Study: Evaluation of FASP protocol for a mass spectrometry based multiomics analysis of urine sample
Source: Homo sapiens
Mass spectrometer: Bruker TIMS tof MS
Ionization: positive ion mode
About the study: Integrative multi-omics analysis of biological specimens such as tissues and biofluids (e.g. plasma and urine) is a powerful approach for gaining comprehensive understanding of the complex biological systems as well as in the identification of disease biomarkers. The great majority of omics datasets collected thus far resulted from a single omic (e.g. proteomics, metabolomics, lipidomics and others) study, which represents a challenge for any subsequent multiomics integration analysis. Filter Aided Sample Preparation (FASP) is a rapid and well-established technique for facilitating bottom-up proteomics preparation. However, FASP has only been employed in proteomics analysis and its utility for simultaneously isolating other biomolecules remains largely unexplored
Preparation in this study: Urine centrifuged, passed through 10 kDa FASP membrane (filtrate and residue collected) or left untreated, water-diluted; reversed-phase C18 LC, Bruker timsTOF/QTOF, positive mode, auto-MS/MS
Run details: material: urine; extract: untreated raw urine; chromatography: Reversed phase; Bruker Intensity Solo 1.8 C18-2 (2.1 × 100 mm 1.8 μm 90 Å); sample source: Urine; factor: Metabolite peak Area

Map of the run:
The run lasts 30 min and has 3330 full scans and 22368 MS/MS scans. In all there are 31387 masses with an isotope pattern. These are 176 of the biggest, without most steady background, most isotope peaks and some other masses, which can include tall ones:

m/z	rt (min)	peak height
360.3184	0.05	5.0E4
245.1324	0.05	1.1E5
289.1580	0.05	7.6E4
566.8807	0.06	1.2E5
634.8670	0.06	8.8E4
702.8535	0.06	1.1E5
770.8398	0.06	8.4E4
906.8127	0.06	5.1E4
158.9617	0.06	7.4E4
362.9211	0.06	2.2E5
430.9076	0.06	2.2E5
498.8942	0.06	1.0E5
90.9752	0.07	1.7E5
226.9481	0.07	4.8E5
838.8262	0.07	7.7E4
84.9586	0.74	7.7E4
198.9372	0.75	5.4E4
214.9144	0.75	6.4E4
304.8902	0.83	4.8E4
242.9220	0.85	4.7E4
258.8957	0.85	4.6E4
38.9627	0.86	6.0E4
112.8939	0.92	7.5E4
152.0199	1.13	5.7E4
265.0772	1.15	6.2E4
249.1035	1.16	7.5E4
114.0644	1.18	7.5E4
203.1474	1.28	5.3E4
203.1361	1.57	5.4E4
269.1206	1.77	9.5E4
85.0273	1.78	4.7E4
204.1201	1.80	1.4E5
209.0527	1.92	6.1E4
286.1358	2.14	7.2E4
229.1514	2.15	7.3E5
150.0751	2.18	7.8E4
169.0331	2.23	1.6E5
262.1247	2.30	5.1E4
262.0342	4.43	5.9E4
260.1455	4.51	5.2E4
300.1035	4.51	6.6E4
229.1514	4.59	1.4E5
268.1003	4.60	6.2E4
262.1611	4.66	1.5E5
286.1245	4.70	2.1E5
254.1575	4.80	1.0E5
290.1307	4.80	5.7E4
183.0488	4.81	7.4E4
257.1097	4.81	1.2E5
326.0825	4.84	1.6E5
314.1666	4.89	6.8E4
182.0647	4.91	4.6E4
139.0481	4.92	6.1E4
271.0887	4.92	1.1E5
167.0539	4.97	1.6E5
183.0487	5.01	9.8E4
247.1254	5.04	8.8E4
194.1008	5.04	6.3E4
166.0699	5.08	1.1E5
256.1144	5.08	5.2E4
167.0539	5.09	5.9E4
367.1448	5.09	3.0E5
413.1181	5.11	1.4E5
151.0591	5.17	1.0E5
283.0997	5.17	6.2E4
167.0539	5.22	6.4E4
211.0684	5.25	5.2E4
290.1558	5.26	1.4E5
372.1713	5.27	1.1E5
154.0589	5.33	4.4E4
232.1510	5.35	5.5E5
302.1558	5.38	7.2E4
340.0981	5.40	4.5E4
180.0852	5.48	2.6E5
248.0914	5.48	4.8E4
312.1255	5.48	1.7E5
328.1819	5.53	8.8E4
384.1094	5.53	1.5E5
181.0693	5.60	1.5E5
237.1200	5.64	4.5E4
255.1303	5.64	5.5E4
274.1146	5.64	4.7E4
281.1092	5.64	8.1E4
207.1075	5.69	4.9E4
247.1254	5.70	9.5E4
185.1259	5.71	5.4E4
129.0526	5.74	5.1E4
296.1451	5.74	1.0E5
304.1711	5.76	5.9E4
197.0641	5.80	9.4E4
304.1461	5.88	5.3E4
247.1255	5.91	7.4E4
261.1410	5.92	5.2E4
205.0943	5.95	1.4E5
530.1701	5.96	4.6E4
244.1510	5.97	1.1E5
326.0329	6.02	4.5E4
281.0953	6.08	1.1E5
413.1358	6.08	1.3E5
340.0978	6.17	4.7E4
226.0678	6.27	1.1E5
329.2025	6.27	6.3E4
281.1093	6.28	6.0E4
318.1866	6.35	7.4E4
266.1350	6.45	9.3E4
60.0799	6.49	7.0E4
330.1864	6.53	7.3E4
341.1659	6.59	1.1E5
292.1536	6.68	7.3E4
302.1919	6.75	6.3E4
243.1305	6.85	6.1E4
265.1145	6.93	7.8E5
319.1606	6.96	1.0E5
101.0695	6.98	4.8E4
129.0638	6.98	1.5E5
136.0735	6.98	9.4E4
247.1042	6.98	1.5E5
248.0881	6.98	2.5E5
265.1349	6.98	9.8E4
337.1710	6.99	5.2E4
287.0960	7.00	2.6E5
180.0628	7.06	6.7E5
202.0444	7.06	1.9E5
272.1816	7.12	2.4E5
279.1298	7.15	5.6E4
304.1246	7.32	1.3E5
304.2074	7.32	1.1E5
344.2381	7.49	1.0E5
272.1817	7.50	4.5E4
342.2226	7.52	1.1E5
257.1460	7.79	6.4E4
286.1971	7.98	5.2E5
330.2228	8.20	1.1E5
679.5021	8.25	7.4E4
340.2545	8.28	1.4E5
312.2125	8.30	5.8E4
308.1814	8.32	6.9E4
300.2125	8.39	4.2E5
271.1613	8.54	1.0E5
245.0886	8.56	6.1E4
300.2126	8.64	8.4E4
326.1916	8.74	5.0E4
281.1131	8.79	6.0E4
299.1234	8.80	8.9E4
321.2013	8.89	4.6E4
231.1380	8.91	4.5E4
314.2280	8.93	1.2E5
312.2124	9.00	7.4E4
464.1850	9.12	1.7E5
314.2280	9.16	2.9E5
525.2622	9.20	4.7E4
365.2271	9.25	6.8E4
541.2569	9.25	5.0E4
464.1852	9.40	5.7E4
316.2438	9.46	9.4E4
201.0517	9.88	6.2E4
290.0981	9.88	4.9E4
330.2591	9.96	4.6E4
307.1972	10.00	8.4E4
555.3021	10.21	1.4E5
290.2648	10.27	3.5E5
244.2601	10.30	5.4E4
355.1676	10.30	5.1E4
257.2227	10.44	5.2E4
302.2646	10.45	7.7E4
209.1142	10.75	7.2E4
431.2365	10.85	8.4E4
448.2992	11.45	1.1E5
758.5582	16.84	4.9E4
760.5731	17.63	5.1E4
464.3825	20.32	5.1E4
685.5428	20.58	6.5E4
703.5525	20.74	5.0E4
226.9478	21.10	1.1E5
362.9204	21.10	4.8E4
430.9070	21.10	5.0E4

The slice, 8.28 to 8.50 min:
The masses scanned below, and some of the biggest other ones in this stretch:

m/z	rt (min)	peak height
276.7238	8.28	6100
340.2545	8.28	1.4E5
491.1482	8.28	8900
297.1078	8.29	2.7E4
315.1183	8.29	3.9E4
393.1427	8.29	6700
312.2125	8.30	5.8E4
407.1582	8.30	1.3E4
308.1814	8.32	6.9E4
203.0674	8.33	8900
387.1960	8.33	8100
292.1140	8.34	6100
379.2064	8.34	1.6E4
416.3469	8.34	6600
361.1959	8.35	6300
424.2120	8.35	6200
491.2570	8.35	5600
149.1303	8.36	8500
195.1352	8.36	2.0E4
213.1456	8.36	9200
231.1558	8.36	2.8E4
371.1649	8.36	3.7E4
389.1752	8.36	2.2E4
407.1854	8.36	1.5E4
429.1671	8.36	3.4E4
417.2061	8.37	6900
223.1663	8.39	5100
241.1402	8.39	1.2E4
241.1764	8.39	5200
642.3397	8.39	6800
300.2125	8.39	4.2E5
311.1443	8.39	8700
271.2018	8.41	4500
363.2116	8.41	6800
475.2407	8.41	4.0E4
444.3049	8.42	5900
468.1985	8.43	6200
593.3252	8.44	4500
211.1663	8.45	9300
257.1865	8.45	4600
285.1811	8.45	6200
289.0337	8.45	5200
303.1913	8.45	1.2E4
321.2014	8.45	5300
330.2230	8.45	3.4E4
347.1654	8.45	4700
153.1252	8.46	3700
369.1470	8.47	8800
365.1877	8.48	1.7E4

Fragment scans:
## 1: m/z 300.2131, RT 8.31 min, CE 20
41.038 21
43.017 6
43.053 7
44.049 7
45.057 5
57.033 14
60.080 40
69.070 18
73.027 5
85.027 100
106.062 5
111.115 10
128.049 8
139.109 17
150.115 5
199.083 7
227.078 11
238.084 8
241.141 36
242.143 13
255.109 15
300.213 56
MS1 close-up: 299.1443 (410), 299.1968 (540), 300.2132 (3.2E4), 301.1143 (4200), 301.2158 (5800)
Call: Peaks explained: 241.141 C13H21O4+, 85.027 C4H5O2+, 60.080 C3H10N+. The ion is C16H30NO4+. Class: Fatty Acyls.

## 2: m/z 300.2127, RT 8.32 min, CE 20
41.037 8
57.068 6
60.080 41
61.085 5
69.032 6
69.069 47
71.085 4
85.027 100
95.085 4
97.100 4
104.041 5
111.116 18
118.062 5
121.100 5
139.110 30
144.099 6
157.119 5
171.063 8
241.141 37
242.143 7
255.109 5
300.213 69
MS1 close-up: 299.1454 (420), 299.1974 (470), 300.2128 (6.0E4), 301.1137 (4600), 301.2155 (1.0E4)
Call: Assigned ions: 241.141 C13H21O4+, 139.110 C9H15O+, 111.116 C8H15+, 85.027 C4H5O2+, 69.069 C5H9+, 60.080 C3H10N+. The ion is C16H30NO4+. Class: Fatty Acyls.

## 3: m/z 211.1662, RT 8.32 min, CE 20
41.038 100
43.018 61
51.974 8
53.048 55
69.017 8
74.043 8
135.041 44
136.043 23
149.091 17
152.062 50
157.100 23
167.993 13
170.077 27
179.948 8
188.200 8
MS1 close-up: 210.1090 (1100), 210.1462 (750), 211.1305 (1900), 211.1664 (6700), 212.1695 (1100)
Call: Best ion formula, uncertain: C13H23O2+. A better scan would help confirm this. Much of the strong signal is not assigned to this ion.

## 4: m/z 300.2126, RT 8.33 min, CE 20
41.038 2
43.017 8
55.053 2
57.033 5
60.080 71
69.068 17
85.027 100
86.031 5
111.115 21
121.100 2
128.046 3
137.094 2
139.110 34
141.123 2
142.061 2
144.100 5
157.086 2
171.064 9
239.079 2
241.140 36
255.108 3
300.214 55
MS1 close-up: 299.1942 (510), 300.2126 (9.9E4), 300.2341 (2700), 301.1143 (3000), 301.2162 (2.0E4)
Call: Fragments: 241.140 C13H21O4+, 85.027 C4H5O2+, 60.080 C3H10N+. The ion is C16H30NO4+. Class: Fatty Acyls.

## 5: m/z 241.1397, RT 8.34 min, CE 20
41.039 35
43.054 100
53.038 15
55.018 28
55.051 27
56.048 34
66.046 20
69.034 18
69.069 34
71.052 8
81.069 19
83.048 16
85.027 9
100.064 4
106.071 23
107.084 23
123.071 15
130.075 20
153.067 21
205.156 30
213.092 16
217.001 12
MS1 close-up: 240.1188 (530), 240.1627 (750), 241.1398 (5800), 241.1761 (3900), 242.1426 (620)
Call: Comes out with scan 1, which has this ion among its fragments, so it may be a piece formed before the scan. Going by this scan only: The ion is C13H21O4+. Possibly formed in the source.

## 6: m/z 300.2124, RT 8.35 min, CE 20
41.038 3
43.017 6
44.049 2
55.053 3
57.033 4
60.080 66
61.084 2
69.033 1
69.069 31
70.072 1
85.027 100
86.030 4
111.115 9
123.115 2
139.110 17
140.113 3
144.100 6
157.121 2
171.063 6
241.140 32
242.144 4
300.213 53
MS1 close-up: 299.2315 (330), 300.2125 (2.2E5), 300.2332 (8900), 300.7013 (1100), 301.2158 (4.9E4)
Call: Fragments: 241.140 C13H21O4+, 85.027 C4H5O2+, 69.069 C5H9+, 60.080 C3H10N+. The ion is C16H30NO4+. Class: Fatty Acyls.

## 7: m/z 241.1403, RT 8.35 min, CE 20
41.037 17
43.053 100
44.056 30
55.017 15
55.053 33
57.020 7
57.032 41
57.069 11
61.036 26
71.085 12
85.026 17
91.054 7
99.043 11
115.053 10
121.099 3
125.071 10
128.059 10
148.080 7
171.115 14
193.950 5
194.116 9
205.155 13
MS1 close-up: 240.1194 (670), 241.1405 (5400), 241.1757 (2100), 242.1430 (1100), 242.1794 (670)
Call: Comes out with scan 1, whose fragments include this mass, so it may be a piece broken off in the ion source. Going by this scan only: The ion is C13H21O4+. Possibly formed in the source.

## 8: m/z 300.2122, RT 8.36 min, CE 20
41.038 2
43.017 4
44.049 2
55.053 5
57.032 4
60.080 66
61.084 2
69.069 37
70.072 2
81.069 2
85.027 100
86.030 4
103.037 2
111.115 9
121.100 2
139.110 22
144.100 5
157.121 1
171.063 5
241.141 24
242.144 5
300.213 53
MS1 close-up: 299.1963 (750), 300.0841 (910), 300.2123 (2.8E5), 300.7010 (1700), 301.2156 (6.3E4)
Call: Fragments: 85.027 C4H5O2+, 69.069 C5H9+, 60.080 C3H10N+. The ion is C16H30NO4+. Class: Fatty Acyls.

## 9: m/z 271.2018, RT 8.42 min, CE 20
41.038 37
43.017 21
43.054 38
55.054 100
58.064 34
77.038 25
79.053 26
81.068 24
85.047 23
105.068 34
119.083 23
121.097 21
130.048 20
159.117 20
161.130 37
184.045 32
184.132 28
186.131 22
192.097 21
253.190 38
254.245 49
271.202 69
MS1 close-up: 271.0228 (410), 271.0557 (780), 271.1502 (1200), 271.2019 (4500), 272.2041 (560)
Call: Neutral losses: H2O to 253.190. By mass alone: 58.064 C3H8N+, 55.054 C4H7+, 43.054 C3H7+, 43.017 C2H3O+, 41.038 C3H5+.

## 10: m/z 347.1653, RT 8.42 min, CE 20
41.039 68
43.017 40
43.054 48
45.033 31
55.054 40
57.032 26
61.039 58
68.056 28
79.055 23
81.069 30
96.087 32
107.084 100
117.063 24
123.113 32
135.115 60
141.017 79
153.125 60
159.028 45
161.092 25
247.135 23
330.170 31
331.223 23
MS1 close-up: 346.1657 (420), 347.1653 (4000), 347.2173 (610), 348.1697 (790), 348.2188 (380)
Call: Best ion formula, uncertain: C16H27O8+. A better scan would help confirm this.

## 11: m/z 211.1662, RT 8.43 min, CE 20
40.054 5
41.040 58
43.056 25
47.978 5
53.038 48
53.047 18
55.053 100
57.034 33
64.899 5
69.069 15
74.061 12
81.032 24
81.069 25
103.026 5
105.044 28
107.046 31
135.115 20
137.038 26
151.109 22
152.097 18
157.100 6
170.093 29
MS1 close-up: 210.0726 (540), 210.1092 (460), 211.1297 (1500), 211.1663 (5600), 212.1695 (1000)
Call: Best ion formula, uncertain: C13H23O2+. A better scan would help confirm this.
Ranked candidates for C13H22O2 [M+H]+:
- Neryl propionate, CCC(=O)OCC=C(C)CCC=C(C)C, p=17%
- Citral propylene glycol acetal, CC(C)=CCCC(C)=CC1OCC(C)O1, p=6%
- not listed, p=77%

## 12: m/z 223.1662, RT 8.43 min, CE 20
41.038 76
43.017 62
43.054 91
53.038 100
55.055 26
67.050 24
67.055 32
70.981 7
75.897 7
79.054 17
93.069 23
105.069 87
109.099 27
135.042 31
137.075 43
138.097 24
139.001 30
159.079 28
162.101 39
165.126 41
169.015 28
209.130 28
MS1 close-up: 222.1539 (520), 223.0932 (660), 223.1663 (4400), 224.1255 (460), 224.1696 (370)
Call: Best ion formula, uncertain: C14H23O2+. A better scan would help confirm this.

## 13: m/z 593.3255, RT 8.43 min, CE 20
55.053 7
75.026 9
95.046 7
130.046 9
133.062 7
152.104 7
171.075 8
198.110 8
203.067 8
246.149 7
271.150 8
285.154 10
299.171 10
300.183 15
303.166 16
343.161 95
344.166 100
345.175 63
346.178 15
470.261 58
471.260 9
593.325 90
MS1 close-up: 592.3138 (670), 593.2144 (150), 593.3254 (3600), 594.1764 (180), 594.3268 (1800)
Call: C33H45N4O6+; most likely C33H44N4O6 as [M+H]+. No structure assigned. Class: Tetrapyrroles and derivatives. A better scan would help confirm this.
Ranked candidates for C33H44N4O6 [M+H]+:
- CCC1=C(C)C(=O)NC1CC1=NC(=Cc2[nH]c(CC3NC(=O)C(CC)C3C)c(C)c2CCC(=O)O)C(CCC(=O)O)=C1C (in silico), p=10%
- CCC=C(C)C(Cc1[nH]c(C=C2N=C(CC3NC(=O)C(C)=C3CC)C(C)=C2CCC(=O)O)c(CCC(=O)O)c1C)NC=O, p=3%
- not listed, p=87%

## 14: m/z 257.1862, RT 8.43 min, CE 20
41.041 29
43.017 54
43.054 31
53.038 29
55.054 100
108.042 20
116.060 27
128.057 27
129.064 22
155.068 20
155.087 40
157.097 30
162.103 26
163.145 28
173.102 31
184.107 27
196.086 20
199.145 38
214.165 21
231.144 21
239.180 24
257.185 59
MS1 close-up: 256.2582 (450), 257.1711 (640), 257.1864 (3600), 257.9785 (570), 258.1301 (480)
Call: By mass alone: 55.054 C4H7+, 43.054 C3H7+, 43.017 C2H3O+.

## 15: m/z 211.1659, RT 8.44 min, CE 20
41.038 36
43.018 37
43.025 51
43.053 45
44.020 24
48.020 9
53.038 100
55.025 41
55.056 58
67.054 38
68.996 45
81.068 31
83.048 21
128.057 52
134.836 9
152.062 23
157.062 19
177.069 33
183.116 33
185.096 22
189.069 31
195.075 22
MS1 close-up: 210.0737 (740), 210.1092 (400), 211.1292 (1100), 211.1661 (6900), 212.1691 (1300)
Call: The ion is C13H23O2+. A better scan would help confirm this.
Ranked candidates for C13H22O2 [M+H]+:
- Neryl propionate, CCC(=O)OCC=C(C)CCC=C(C)C, p=14%
- C=C(C)C(=O)OC1CC(C)CC(C)(C)C1, p=6%
- [(2Z)-3,7-dimethylocta-2,7-dienyl] propanoate, C=C(C)CCCC(C)=CCOC(=O)CC, p=4%
- not listed, p=76%

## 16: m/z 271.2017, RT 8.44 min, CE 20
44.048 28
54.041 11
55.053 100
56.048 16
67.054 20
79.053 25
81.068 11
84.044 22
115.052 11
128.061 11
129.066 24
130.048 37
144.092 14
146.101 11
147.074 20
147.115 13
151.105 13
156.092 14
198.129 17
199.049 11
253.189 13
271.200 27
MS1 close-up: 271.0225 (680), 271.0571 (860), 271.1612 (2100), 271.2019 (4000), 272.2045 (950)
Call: By mass alone: 151.105 C5H15N2O3+, 147.074 C5H11N2O3+, 56.048 C3H6N+, 55.053 C4H7+, 44.048 C2H6N+. The spectrum may be mixed.

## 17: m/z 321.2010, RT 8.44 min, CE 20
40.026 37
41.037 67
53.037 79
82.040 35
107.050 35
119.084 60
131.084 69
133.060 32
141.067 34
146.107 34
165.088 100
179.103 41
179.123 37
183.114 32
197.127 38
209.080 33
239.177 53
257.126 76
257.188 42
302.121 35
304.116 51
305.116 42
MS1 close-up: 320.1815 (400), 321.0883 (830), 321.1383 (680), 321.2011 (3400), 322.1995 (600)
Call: Neutral losses: CH2O2 + H2O to 257.188. Best ion formula, uncertain: C19H29O4+. A better scan would help confirm this. Much of the strong signal is not assigned to this ion.

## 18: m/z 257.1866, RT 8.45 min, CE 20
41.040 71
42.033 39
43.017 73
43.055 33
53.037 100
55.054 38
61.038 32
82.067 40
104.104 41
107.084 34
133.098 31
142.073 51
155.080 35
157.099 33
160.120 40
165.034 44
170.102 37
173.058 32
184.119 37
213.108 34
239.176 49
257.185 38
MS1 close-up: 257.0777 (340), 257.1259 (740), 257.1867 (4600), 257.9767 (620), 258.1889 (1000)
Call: Neutral losses: H2O to 239.176. By mass alone: 82.067 C5H8N+, 55.054 C4H7+, 43.017 C2H3O+, 42.033 C2H4N+, 41.040 C3H5+. Ranked ion formulas (unconfirmed): C13H25N2O3+ 0.15.

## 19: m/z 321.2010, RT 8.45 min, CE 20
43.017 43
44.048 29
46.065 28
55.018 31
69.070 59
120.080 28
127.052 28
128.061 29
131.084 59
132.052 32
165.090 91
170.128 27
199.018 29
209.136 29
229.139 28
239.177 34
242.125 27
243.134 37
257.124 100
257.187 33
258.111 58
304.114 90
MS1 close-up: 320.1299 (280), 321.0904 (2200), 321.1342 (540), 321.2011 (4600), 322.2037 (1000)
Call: Neutral losses: CH2O2 + H2O to 257.187. By mass alone: 69.070 C5H9+, 55.018 C3H3O+, 46.065 C2H8N+, 44.048 C2H6N+, 43.017 C2H3O+.

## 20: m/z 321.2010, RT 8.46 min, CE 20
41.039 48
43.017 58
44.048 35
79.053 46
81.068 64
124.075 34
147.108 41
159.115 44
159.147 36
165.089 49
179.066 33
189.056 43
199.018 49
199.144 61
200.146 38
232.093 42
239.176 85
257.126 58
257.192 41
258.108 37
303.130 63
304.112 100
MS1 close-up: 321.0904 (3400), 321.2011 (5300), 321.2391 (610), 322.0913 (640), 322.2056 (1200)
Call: Best ion formula, uncertain: C19H29O4+. A better scan would help confirm this. Much of the strong signal is not assigned to this ion. The spectrum may be mixed.

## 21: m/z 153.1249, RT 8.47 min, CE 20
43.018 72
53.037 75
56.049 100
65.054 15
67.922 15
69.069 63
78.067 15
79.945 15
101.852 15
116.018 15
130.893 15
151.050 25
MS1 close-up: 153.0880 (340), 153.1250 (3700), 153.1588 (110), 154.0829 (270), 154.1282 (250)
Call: Appears at about the same time as scan 10, which has this ion among its fragments, so it may be a piece broken off in the ion source. Without that clue: Best ion formula, uncertain: C10H17O+. Possibly formed in the source. Much of the strong signal is not assigned to this ion.

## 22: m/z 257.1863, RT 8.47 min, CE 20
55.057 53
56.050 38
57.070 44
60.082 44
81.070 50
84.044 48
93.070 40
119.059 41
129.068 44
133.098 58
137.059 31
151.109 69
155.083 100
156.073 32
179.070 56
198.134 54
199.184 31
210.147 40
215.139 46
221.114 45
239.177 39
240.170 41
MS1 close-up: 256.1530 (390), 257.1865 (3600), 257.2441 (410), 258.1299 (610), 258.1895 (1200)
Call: Neutral losses: H2O to 239.177, C3H6 to 215.139. By mass alone: 93.070 C7H9+, 81.070 C6H9+, 60.082 C3H10N+, 57.070 C4H9+, 56.050 C3H6N+. Ranked ion formulas (unconfirmed): C13H25N2O3+ 0.45.

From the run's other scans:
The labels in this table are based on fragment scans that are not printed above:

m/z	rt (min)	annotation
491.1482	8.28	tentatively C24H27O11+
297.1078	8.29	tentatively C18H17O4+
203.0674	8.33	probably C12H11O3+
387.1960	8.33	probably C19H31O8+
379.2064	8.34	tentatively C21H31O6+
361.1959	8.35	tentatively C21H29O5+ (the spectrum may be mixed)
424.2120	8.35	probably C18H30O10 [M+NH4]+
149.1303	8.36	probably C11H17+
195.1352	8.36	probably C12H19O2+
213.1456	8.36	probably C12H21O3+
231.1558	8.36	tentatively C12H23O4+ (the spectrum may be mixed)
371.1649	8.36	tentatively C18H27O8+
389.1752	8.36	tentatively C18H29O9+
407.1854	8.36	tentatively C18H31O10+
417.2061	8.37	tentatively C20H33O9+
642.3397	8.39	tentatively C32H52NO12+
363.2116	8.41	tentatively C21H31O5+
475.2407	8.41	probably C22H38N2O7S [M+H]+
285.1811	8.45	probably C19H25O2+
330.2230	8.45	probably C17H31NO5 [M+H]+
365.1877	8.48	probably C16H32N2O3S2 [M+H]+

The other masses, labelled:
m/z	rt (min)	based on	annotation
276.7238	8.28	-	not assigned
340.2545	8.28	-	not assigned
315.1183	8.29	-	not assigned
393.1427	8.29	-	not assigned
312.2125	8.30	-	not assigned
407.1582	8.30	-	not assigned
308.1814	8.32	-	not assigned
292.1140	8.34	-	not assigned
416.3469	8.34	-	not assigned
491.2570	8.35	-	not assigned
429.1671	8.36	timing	probably [M+Na]+ of the molecule that gives 424.2120 (C18H30O10)
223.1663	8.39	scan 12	tentatively C14H23O2+
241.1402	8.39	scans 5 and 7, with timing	C13H21O4+, probably an in-source fragment of the molecule that gives 300.2125 (C16H30NO4+)
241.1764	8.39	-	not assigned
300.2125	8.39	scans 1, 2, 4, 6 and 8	C16H30NO4+
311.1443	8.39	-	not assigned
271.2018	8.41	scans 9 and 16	not assigned
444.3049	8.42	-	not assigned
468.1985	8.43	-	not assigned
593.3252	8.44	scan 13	probably C33H44N4O6 [M+H]+
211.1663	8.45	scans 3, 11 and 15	tentatively C13H23O2+ (the spectrum may be mixed)
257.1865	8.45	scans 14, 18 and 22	not assigned
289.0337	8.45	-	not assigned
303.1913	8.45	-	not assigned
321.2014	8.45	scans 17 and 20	tentatively C19H29O4+ (the spectrum may be mixed)
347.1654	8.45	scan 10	tentatively C16H27O8+
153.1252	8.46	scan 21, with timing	C10H17O+, probably an in-source fragment of the molecule that gives 347.1654 (tentatively C16H27O8+)
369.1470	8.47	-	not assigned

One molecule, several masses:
- At 8.35 min, 2 masses probably come from one molecule, C18H30O10: 424.2120 [M+NH4]+ and 429.1671 [M+Na]+.